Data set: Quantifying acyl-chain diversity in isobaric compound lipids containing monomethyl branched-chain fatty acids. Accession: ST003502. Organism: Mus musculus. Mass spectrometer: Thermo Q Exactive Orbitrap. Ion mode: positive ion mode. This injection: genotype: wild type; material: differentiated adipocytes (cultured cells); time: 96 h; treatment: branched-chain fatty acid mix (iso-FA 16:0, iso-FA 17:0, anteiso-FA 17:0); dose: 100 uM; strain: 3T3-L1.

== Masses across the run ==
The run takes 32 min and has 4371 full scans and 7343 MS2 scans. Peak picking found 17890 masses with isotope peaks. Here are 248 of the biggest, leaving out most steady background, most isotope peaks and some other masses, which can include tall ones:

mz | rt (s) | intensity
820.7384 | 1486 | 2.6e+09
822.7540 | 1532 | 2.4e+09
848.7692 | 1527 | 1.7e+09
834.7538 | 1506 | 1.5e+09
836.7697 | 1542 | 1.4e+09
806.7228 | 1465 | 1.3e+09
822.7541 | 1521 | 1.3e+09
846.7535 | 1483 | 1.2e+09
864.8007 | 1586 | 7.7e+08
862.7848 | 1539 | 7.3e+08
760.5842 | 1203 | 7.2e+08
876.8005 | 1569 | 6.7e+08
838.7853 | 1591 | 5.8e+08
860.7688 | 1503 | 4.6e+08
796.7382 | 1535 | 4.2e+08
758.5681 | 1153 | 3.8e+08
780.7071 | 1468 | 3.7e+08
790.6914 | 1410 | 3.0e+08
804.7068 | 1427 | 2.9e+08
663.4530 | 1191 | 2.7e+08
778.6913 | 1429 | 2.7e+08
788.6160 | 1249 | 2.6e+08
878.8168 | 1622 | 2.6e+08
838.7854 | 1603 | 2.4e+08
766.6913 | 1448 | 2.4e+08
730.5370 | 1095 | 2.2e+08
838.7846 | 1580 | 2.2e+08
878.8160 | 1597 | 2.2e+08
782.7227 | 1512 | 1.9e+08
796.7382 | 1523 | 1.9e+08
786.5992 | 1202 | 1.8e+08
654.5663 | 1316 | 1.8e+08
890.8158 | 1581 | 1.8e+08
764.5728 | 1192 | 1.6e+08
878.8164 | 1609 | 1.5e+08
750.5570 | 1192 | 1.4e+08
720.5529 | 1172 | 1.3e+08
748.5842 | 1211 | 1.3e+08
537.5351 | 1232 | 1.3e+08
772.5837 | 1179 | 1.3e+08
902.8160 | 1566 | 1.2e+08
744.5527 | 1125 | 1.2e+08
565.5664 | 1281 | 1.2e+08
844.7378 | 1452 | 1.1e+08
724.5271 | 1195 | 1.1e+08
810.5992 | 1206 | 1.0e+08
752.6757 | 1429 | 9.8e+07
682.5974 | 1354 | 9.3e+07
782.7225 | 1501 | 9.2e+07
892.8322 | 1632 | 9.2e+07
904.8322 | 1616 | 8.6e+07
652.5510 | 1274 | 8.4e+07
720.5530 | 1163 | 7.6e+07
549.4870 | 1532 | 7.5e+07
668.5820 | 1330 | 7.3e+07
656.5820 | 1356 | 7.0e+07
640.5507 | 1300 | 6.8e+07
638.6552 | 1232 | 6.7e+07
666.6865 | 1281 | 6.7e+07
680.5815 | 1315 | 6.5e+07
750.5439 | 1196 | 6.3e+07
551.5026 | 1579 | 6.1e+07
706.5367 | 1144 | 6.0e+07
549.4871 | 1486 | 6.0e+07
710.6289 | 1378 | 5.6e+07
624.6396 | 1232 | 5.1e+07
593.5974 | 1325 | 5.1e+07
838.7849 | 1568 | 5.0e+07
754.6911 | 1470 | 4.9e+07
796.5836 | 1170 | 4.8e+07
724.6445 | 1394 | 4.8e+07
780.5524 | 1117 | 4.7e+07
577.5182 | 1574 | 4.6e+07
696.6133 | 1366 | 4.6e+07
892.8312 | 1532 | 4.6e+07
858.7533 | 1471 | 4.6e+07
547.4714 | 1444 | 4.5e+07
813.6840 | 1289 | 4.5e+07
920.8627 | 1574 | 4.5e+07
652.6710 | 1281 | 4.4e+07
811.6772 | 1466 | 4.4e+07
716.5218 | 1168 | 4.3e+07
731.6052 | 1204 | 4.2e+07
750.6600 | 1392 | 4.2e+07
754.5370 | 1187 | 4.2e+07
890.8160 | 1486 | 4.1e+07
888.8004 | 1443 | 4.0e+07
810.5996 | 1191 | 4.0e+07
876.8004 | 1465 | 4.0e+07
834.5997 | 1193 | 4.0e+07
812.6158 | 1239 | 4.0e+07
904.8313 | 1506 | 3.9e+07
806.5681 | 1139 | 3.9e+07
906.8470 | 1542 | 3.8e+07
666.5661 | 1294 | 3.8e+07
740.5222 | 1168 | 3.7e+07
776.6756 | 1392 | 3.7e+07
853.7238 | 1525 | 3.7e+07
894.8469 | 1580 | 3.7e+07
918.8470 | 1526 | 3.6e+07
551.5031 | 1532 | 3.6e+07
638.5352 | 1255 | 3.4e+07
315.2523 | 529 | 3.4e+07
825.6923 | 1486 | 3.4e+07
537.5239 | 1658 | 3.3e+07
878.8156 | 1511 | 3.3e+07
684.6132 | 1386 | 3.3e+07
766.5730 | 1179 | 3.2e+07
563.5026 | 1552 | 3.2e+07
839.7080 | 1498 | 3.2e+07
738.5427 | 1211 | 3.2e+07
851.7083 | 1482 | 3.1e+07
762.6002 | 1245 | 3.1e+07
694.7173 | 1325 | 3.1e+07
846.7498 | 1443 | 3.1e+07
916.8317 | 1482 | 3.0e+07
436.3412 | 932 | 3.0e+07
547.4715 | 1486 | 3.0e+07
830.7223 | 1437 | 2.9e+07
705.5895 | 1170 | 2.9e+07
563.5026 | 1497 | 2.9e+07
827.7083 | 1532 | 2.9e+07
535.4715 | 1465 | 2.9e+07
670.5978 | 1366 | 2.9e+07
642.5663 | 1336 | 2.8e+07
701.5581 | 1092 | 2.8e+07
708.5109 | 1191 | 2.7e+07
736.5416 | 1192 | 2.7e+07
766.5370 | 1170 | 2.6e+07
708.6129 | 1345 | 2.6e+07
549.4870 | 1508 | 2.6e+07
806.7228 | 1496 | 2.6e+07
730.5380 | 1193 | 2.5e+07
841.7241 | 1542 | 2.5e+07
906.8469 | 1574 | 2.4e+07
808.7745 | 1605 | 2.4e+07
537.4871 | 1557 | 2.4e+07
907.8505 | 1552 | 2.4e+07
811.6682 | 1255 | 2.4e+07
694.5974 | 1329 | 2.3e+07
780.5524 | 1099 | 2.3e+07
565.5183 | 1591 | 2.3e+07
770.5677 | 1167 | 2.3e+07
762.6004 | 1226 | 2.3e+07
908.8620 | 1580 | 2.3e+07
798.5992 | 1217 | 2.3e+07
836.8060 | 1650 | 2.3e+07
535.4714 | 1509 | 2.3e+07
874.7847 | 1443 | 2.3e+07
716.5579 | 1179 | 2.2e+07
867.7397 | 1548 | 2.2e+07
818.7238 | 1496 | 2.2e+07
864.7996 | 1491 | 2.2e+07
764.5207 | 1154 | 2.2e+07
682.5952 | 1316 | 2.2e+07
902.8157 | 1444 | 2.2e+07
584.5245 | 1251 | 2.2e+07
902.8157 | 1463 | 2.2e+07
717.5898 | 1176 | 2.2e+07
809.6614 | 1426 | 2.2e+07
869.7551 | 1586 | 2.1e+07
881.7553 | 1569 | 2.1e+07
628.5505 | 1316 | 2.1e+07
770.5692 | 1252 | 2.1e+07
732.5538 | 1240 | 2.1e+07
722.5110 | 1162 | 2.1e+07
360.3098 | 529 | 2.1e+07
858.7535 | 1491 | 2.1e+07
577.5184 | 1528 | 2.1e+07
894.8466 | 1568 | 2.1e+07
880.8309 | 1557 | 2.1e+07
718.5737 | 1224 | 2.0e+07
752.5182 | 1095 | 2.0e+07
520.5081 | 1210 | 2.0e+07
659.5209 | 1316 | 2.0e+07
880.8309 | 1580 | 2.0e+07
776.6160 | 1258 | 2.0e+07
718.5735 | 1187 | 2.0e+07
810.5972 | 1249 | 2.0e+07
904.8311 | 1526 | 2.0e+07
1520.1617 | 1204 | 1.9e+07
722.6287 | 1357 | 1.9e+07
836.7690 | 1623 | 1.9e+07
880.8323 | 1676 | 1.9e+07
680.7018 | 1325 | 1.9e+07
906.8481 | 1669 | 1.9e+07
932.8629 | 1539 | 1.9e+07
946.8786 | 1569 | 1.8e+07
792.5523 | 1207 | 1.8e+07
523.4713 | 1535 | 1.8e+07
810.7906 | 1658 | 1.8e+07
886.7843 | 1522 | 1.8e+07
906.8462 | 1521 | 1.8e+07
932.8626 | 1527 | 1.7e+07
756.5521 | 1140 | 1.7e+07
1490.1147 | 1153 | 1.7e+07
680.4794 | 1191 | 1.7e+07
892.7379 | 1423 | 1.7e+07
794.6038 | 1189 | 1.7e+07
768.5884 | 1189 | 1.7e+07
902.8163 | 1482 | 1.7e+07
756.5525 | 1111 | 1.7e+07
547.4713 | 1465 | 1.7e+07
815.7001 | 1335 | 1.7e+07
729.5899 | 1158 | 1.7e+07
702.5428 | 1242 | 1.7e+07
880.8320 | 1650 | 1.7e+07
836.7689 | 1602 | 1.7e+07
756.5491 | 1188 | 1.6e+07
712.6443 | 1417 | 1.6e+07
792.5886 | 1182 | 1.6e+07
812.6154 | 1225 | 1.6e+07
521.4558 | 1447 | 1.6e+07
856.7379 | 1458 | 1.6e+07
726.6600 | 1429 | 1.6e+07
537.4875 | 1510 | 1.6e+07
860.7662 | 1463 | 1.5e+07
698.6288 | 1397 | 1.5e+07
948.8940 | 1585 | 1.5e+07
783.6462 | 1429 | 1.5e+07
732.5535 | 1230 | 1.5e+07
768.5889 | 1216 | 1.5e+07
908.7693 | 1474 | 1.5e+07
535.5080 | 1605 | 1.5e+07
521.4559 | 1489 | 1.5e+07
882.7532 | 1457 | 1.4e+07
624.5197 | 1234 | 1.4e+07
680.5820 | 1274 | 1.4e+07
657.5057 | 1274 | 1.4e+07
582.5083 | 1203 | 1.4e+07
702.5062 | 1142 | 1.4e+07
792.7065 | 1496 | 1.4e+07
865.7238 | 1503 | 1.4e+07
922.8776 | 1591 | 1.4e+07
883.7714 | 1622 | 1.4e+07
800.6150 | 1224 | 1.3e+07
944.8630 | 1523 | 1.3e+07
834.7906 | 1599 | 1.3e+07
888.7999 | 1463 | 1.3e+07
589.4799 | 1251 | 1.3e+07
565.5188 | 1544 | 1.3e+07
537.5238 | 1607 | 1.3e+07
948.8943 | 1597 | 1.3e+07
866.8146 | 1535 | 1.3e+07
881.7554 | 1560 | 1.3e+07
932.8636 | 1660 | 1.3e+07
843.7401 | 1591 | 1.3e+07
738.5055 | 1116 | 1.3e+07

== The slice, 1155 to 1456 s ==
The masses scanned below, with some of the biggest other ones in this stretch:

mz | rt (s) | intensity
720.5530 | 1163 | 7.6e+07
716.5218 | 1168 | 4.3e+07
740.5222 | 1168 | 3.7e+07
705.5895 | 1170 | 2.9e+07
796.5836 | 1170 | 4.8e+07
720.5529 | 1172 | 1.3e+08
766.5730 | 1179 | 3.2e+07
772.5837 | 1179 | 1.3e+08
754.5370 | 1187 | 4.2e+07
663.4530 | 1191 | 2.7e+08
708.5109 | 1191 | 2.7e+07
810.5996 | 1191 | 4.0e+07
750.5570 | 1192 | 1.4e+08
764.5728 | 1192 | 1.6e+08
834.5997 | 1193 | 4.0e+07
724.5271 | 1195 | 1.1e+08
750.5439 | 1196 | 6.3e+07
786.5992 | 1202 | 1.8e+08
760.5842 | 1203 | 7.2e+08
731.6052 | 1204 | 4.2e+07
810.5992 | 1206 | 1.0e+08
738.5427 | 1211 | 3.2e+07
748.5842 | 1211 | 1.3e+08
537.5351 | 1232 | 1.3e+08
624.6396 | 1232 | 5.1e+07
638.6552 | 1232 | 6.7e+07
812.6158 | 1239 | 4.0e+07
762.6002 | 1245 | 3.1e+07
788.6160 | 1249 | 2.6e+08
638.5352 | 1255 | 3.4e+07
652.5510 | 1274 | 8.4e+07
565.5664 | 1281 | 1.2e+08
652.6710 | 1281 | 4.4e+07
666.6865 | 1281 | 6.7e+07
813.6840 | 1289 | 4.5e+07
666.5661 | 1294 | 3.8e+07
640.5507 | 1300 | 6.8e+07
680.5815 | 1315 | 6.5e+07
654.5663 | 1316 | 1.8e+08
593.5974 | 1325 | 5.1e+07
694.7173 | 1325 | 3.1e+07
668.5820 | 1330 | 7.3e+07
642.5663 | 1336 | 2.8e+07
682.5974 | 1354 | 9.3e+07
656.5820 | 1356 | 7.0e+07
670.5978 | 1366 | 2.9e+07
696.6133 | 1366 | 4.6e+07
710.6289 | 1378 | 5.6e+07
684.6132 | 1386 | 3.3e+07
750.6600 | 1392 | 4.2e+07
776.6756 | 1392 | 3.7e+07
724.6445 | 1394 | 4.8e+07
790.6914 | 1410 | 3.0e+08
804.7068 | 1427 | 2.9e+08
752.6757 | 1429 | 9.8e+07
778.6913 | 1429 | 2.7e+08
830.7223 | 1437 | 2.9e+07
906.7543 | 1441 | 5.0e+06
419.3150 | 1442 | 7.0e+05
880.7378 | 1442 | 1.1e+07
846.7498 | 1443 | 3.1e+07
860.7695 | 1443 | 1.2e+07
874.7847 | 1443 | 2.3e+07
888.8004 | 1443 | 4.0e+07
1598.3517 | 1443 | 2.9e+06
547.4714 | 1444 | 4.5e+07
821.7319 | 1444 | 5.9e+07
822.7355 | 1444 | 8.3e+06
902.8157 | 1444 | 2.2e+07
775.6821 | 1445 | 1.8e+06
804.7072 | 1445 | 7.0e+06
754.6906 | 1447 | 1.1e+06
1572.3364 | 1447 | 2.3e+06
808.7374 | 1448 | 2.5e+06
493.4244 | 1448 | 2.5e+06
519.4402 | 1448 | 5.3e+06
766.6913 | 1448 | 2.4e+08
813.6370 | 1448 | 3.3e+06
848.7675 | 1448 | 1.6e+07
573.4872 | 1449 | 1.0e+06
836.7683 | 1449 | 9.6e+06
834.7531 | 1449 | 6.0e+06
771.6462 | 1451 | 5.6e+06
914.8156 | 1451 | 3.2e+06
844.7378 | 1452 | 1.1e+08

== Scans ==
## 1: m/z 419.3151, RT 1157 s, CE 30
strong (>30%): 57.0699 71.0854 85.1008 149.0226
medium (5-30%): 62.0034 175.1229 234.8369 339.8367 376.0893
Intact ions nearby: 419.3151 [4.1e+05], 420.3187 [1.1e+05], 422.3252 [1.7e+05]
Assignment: C26H43O4+; most likely C26H42O4 as [M+H]+. No structure assigned.
Annotated peaks:
- m/z 57.0699 C4H9+
- m/z 71.0854 C5H11+
- m/z 85.1008 C6H13+
- m/z 149.0226 C8H5O3+

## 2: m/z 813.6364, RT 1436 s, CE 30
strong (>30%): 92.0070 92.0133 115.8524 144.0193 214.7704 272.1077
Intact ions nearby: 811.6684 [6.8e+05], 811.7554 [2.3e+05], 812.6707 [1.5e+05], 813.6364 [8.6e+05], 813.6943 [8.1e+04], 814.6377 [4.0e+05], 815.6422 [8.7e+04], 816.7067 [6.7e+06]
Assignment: Ion formula C49H90KO6+; adduct and structure open. This ion alone may not settle the call. Much of the strong signal is not assigned to this ion.

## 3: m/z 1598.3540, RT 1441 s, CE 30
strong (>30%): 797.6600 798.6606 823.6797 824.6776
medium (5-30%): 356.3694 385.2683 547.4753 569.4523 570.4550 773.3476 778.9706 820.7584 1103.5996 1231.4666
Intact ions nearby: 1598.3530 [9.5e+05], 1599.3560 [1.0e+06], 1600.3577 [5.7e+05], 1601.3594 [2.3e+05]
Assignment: Ion formula probably C102H181O12+. This ion alone may not settle the call. Much of the strong signal is not assigned to this ion.

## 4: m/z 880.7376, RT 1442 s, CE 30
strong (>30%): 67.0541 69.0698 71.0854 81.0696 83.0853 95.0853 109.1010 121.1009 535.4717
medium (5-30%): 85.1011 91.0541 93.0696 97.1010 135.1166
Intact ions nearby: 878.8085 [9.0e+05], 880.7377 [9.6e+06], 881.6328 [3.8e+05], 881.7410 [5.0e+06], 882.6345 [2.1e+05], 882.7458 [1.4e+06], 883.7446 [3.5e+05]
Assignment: triacylglycerol; TG 53:7; C56H94O6; [M+NH4]+.
Annotated peaks:
- m/z 67.0541 C5H7+
- m/z 69.0698 C5H9+
- m/z 71.0854 C5H11+
- m/z 81.0696 C6H9+
- m/z 83.0853 C6H11+
- m/z 85.1011 C6H13+
- m/z 91.0541 C7H7+
- m/z 93.0696 C7H9+
- m/z 95.0853 C7H11+
- m/z 97.1010 C7H13+
- m/z 109.1010 C8H13+
- m/z 121.1009 C9H13+
- m/z 135.1166 C10H15+
- m/z 535.4717 C34H63O4+

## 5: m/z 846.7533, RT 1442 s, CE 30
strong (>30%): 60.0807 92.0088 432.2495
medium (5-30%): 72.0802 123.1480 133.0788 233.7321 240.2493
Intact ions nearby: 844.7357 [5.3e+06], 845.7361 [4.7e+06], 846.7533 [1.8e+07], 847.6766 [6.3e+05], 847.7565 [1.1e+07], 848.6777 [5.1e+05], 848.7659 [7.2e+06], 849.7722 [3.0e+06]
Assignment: Ion formula probably C53H100NO6+. Much of the strong signal is not assigned to this ion.

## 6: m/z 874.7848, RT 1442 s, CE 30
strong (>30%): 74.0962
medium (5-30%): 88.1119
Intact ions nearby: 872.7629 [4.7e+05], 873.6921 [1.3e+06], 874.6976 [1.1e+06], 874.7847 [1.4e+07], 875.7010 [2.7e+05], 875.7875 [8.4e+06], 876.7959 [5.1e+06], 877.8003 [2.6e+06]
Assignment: Ion formula probably C55H104NO6+.

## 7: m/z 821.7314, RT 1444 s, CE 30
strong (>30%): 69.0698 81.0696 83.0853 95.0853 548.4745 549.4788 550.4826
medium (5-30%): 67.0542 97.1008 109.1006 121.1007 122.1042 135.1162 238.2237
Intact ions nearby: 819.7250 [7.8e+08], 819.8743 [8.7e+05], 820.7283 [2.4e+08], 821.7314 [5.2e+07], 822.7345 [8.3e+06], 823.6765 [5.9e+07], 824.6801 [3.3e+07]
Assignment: Ion formula C50H97N2O6+; adduct and structure open. This ion alone may not settle the call.
Annotated peaks:
- m/z 67.0542 C5H7+
- m/z 69.0698 C5H9+
- m/z 81.0696 C6H9+
- m/z 83.0853 C6H11+
- m/z 95.0853 C7H11+
- m/z 97.1008 C7H13+
- m/z 109.1006 C8H13+
- m/z 121.1007 C9H13+
- m/z 135.1162 C10H15+
- m/z 550.4826 C34H64NO4+

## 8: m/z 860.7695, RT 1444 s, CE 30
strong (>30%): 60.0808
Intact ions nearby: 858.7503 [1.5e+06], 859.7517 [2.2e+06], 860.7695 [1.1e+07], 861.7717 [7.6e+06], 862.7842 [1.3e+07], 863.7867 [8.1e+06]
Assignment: Ion formula probably C54H102NO6+.

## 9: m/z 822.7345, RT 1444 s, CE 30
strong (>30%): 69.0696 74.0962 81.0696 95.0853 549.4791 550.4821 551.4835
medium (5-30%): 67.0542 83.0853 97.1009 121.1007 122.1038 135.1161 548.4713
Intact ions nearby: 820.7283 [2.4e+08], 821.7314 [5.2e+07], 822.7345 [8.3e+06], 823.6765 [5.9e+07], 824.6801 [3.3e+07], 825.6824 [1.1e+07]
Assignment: Low-mass fragments fit 135.1161 C10H15+, 121.1007 C9H13+, 97.1009 C7H13+, 95.0853 C7H11+, 83.0853 C6H11+, 81.0696 C6H9+, 74.0962 C4H12N+, 69.0696 C5H9+, 67.0542 C5H7+. Formula: undetermined. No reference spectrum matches.

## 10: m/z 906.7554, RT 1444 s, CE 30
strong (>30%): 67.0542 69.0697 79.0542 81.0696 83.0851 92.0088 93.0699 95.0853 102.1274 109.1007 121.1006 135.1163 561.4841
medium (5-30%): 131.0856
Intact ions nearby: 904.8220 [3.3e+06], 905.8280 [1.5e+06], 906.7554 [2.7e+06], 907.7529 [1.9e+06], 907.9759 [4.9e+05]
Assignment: Ion formula C58H100NO6+; adduct and structure open.
Annotated peaks:
- m/z 67.0542 C5H7+
- m/z 69.0697 C5H9+
- m/z 79.0542 C6H7+
- m/z 81.0696 C6H9+
- m/z 83.0851 C6H11+
- m/z 93.0699 C7H9+
- m/z 95.0853 C7H11+
- m/z 109.1007 C8H13+
- m/z 121.1006 C9H13+
- m/z 131.0856 C10H11+
- m/z 135.1163 C10H15+

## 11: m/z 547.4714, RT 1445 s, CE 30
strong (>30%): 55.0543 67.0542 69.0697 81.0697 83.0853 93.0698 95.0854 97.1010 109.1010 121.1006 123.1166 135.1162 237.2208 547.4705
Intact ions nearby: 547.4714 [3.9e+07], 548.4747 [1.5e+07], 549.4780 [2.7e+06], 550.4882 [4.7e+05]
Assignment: Ion formula C35H63O4+; adduct and structure open.
Annotated peaks:
- m/z 55.0543 C4H7+
- m/z 67.0542 C5H7+
- m/z 69.0697 C5H9+
- m/z 81.0697 C6H9+
- m/z 83.0853 C6H11+
- m/z 93.0698 C7H9+
- m/z 95.0854 C7H11+
- m/z 97.1010 C7H13+
- m/z 109.1010 C8H13+
- m/z 121.1006 C9H13+
- m/z 123.1166 C9H15+
- m/z 135.1162 C10H15+
- m/z 237.2208 C16H29O+
- m/z 547.4705 C35H63O4+ precursor

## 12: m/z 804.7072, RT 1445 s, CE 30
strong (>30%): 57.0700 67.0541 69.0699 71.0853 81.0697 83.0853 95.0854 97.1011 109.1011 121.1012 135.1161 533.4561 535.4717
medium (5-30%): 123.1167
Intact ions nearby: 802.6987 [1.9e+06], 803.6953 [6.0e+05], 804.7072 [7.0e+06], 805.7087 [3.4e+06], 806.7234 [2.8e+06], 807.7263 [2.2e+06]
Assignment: Lipid: TG 47:3 (C50H90O6, [M+NH4]+). Sum composition; the individual chains are not resolved.
Annotated peaks:
- m/z 57.0700 C4H9+
- m/z 67.0541 C5H7+
- m/z 69.0699 C5H9+
- m/z 71.0853 C5H11+
- m/z 81.0697 C6H9+
- m/z 83.0853 C6H11+
- m/z 95.0854 C7H11+
- m/z 97.1011 C7H13+
- m/z 109.1011 C8H13+
- m/z 121.1012 C9H13+
- m/z 123.1167 C9H15+
- m/z 135.1161 C10H15+
- m/z 533.4561 C34H61O4+
- m/z 535.4717 C34H63O4+

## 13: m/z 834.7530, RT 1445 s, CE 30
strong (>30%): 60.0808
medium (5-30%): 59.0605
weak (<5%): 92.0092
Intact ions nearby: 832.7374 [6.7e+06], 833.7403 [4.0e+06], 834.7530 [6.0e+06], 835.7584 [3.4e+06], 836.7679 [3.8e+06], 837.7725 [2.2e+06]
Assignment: Ion formula probably C52H100NO6+.

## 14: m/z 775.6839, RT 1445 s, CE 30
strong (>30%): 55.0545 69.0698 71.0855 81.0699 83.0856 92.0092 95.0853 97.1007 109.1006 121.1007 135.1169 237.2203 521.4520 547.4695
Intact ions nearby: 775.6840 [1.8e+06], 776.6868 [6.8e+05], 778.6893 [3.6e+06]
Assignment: Ion formula C49H91O6+; adduct and structure open.
Annotated peaks:
- m/z 55.0545 C4H7+
- m/z 69.0698 C5H9+
- m/z 71.0855 C5H11+
- m/z 81.0699 C6H9+
- m/z 83.0856 C6H11+
- m/z 95.0853 C7H11+
- m/z 97.1007 C7H13+
- m/z 109.1006 C8H13+
- m/z 121.1007 C9H13+
- m/z 135.1169 C10H15+
- m/z 237.2203 C16H29O+
- m/z 547.4695 C35H63O4+

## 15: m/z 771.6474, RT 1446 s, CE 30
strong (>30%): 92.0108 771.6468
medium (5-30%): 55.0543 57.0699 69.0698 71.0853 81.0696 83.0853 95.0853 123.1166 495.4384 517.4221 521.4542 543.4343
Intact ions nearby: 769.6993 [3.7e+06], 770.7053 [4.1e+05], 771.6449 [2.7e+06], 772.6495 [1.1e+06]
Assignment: Ion formula probably C47H88NaO6+.
Annotated peaks:
- m/z 55.0543 C4H7+
- m/z 57.0699 C4H9+
- m/z 69.0698 C5H9+
- m/z 71.0853 C5H11+
- m/z 81.0696 C6H9+
- m/z 83.0853 C6H11+
- m/z 95.0853 C7H11+
- m/z 123.1166 C9H15+
- m/z 771.6468 C47H88NaO6+ precursor

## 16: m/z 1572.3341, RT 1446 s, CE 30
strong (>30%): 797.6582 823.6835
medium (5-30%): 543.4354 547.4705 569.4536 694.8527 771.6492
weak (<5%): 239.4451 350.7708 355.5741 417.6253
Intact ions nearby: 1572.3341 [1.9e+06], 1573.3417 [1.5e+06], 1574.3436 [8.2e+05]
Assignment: Ion formula probably C98H180NaO12+. This ion alone may not settle the call. Much of the strong signal is not assigned to this ion.

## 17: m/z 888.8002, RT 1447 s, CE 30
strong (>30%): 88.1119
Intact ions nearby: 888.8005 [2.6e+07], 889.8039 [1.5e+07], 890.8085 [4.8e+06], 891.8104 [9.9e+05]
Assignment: Ion formula probably C56H106NO6+. This scan alone may not settle the call.

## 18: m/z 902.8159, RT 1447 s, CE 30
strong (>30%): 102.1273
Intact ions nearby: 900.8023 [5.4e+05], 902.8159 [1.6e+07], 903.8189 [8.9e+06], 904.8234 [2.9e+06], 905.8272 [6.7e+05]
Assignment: Ion formula C57H108NO6+; adduct and structure open. Likely class: Glycerolipids.

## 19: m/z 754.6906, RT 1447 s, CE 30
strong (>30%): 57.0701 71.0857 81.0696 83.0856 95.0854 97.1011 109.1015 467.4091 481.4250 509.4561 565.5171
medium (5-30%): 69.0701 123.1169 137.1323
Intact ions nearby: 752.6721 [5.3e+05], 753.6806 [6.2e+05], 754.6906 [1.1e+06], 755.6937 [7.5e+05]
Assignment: [M+NH4]+ of TG 43:0, C46H88O6 (rule-based lipid annotation). Sum composition; the individual chains are not resolved.
Annotated peaks:
- m/z 57.0701 C4H9+
- m/z 69.0701 C5H9+
- m/z 71.0857 C5H11+
- m/z 81.0696 C6H9+
- m/z 83.0856 C6H11+
- m/z 95.0854 C7H11+
- m/z 97.1011 C7H13+
- m/z 109.1015 C8H13+
- m/z 123.1169 C9H15+
- m/z 137.1323 C10H17+
- m/z 467.4091 C29H55O4+
- m/z 481.4250 C30H57O4+
- m/z 509.4561 C32H61O4+
- m/z 565.5171 C36H69O4+ (C10H23NO2 lost)

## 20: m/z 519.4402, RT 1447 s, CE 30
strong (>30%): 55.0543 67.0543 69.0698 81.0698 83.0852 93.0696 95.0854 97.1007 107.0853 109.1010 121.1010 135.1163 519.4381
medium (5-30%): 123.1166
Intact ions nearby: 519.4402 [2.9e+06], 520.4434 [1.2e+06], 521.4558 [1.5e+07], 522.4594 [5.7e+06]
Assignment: Ion formula C33H59O4+; adduct and structure open.
Annotated peaks:
- m/z 55.0543 C4H7+
- m/z 67.0543 C5H7+
- m/z 69.0698 C5H9+
- m/z 81.0698 C6H9+
- m/z 83.0852 C6H11+
- m/z 93.0696 C7H9+
- m/z 95.0854 C7H11+
- m/z 97.1007 C7H13+
- m/z 107.0853 C8H11+
- m/z 109.1010 C8H13+
- m/z 121.1010 C9H13+
- m/z 123.1166 C9H15+
- m/z 135.1163 C10H15+
- m/z 519.4381 C33H59O4+ precursor

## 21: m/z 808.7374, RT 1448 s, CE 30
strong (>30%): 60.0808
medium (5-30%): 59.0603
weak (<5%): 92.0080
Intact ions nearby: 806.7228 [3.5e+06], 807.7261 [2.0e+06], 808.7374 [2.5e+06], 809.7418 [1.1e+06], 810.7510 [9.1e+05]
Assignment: Ion formula C50H98NO6+; adduct and structure open. This scan alone may not settle the call.
Annotated peaks:
- m/z 60.0808 C3H10N+

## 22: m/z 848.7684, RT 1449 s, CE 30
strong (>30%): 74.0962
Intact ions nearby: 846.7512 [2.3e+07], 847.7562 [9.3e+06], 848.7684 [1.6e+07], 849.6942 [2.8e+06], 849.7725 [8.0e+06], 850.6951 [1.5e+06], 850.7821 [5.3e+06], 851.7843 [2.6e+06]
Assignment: Ion formula C53H102NO6+; adduct and structure open. This scan alone may not settle the call.

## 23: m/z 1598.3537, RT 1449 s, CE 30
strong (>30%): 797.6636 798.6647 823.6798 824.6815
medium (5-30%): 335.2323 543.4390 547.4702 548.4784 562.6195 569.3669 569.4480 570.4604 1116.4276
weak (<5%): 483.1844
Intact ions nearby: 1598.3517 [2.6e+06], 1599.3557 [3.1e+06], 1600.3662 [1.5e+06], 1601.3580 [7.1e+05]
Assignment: Ion formula probably C102H181O12+. This ion alone may not settle the call. Much of the strong signal is not assigned to this ion.

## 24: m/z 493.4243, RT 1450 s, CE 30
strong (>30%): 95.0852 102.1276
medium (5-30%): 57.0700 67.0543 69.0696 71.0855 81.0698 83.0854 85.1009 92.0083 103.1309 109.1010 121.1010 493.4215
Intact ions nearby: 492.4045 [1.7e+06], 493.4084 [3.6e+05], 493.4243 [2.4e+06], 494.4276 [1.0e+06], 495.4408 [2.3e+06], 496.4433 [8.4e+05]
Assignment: Ion formula C31H57O4+; adduct and structure open. May be an in-source fragment.
Annotated peaks:
- m/z 57.0700 C4H9+
- m/z 67.0543 C5H7+
- m/z 69.0696 C5H9+
- m/z 71.0855 C5H11+
- m/z 81.0698 C6H9+
- m/z 83.0854 C6H11+
- m/z 85.1009 C6H13+
- m/z 95.0852 C7H11+
- m/z 109.1010 C8H13+
- m/z 121.1010 C9H13+
- m/z 493.4215 C31H57O4+ precursor

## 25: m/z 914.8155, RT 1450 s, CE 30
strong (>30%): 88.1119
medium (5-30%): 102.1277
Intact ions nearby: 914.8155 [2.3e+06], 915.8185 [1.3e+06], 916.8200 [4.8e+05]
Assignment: Ion formula probably C58H108NO6+.

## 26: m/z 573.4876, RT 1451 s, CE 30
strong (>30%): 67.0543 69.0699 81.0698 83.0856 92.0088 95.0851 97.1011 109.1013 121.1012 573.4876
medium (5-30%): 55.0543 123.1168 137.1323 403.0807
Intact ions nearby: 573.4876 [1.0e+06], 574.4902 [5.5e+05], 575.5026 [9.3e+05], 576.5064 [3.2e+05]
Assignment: Precursor ion composition C37H65O4+; no structure assigned.
Annotated peaks:
- m/z 55.0543 C4H7+
- m/z 67.0543 C5H7+
- m/z 69.0699 C5H9+
- m/z 81.0698 C6H9+
- m/z 83.0856 C6H11+
- m/z 95.0851 C7H11+
- m/z 97.1011 C7H13+
- m/z 109.1013 C8H13+
- m/z 121.1012 C9H13+
- m/z 123.1168 C9H15+
- m/z 137.1323 C10H17+
- m/z 573.4876 C37H65O4+ precursor

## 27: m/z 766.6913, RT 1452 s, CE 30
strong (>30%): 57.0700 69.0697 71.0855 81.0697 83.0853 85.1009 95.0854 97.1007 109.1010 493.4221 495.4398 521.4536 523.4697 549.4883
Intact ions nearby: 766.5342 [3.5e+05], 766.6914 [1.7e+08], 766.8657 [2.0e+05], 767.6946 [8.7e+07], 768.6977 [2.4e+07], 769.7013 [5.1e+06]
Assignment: triacylglycerol; TG 44:1; C47H88O6; [M+NH4]+.
Annotated peaks:
- m/z 57.0700 C4H9+
- m/z 69.0697 C5H9+
- m/z 71.0855 C5H11+
- m/z 81.0697 C6H9+
- m/z 83.0853 C6H11+
- m/z 85.1009 C6H13+
- m/z 95.0854 C7H11+
- m/z 97.1007 C7H13+
- m/z 109.1010 C8H13+
- m/z 493.4221 C31H57O4+
- m/z 495.4398 C31H59O4+
- m/z 521.4536 C33H61O4+
- m/z 523.4697 C33H63O4+
- m/z 549.4883 C35H65O4+

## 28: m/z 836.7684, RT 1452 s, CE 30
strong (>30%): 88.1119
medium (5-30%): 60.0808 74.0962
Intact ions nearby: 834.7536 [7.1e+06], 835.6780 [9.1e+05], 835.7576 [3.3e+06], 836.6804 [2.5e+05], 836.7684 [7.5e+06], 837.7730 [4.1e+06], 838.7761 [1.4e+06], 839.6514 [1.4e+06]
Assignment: Ion formula probably C52H102NO6+.

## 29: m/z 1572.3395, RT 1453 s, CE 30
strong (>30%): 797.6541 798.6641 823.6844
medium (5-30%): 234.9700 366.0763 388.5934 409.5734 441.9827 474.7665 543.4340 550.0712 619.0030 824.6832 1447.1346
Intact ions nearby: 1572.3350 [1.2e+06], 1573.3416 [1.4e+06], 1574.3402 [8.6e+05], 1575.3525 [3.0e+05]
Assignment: Ion formula probably C98H180NaO12+. This ion alone may not settle the call. Much of the strong signal is not assigned to this ion.

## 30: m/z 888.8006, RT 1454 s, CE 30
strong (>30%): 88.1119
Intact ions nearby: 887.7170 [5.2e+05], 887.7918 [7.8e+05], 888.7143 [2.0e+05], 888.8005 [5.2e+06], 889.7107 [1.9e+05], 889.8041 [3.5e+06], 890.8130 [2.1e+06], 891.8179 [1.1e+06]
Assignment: Ion formula probably C56H106NO6+.

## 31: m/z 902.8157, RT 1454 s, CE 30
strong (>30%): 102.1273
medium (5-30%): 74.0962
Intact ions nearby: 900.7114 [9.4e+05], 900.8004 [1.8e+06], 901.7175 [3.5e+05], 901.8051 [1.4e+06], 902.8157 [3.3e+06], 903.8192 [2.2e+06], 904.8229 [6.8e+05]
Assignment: Ion formula C57H108NO6+; adduct and structure open.

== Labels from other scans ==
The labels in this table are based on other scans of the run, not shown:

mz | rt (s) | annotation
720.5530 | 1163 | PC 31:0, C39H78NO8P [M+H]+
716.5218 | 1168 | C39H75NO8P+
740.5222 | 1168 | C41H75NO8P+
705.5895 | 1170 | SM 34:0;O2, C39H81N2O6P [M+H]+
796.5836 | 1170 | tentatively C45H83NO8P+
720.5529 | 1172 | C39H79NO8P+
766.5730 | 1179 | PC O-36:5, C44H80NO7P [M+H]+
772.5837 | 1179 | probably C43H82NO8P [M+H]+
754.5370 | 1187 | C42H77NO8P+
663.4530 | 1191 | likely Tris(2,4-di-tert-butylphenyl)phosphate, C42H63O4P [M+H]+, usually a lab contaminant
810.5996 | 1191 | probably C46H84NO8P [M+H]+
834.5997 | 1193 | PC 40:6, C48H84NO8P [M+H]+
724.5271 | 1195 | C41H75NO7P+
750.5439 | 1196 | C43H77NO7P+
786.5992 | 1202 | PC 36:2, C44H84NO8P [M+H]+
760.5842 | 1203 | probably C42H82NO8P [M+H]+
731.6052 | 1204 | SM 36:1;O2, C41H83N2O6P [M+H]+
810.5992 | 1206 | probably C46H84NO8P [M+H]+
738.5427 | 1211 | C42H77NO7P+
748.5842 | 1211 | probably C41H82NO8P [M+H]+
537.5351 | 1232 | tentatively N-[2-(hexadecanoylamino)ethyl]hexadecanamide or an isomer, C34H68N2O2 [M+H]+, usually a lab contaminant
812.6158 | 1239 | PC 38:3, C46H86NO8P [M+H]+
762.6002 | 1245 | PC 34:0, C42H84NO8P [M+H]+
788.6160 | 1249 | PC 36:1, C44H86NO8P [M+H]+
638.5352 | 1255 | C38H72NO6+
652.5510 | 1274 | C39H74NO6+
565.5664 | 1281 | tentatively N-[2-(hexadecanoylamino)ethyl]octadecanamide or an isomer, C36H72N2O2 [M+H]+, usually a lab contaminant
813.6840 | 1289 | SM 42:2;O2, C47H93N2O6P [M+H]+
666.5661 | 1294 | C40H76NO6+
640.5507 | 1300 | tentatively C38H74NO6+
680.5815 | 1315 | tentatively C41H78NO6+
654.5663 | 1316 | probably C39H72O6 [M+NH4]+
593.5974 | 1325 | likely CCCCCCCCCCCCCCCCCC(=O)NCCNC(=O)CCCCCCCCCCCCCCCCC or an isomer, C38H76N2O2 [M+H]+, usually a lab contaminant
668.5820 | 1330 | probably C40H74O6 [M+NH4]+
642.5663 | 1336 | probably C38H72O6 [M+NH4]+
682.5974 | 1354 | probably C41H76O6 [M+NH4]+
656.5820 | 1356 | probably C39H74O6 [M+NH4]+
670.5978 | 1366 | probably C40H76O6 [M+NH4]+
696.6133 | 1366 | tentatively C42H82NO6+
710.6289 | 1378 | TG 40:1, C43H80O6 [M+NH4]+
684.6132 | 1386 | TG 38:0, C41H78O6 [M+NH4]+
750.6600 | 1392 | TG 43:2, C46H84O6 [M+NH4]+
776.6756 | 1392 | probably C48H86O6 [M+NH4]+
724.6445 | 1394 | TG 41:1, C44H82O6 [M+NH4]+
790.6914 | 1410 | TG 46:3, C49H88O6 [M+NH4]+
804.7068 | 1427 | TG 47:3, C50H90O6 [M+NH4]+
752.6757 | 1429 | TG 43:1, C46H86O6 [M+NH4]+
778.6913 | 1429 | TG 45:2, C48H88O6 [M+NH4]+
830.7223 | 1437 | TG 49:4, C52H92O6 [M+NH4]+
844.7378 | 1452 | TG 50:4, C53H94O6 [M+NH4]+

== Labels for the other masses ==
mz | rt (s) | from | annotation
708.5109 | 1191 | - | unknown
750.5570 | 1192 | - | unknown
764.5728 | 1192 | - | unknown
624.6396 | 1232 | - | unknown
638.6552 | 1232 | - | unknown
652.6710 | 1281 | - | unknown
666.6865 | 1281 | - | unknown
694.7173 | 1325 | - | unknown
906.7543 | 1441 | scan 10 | C58H100NO6+
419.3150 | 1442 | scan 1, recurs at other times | probably C26H42O4 [M+H]+ (perhaps background, or a peak's tail)
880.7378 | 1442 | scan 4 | TG 53:7, C56H94O6 [M+NH4]+
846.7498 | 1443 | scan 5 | tentatively C53H100NO6+ (the spectrum may be mixed)
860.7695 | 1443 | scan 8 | tentatively C54H102NO6+
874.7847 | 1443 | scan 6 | tentatively C55H104NO6+
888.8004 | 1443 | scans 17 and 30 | tentatively C56H106NO6+
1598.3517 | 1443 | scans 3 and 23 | tentatively C102H181O12+ (the spectrum may be mixed)
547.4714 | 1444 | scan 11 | C35H63O4+
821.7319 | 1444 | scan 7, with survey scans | probably an isotope peak of 818.7226, and not the ion that its scan alone suggests
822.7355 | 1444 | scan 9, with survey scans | probably an isotope peak of 818.7226
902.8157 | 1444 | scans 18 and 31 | C57H108NO6+
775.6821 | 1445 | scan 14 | C49H91O6+
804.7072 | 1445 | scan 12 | TG 47:3, C50H90O6 [M+NH4]+
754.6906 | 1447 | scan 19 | TG 43:0, C46H88O6 [M+NH4]+
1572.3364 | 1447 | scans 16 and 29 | tentatively C98H180NaO12+ (the spectrum may be mixed)
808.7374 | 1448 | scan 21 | probably C50H98NO6+
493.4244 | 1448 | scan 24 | probably C31H57O4+
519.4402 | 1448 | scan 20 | C33H59O4+
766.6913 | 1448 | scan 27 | TG 44:1, C47H88O6 [M+NH4]+
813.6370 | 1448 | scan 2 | probably C49H90KO6+ (the spectrum may be mixed)
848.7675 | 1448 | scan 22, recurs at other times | probably C53H102NO6+ (perhaps background, or a peak's tail)
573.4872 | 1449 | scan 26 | C37H65O4+
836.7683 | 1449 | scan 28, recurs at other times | tentatively C52H102NO6+ (perhaps background, or a peak's tail)
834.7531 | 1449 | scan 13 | tentatively C52H100NO6+
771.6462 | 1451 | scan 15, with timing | probably [M+Na]+ of the molecule that gives 766.6913 (TG 44:1)
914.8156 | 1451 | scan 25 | tentatively C58H108NO6+

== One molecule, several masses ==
- At 1448 s, 2 masses probably come from one molecule, TG 44:1 (C47H88O6): 766.6913 [M+NH4]+ and 771.6462 [M+Na]+.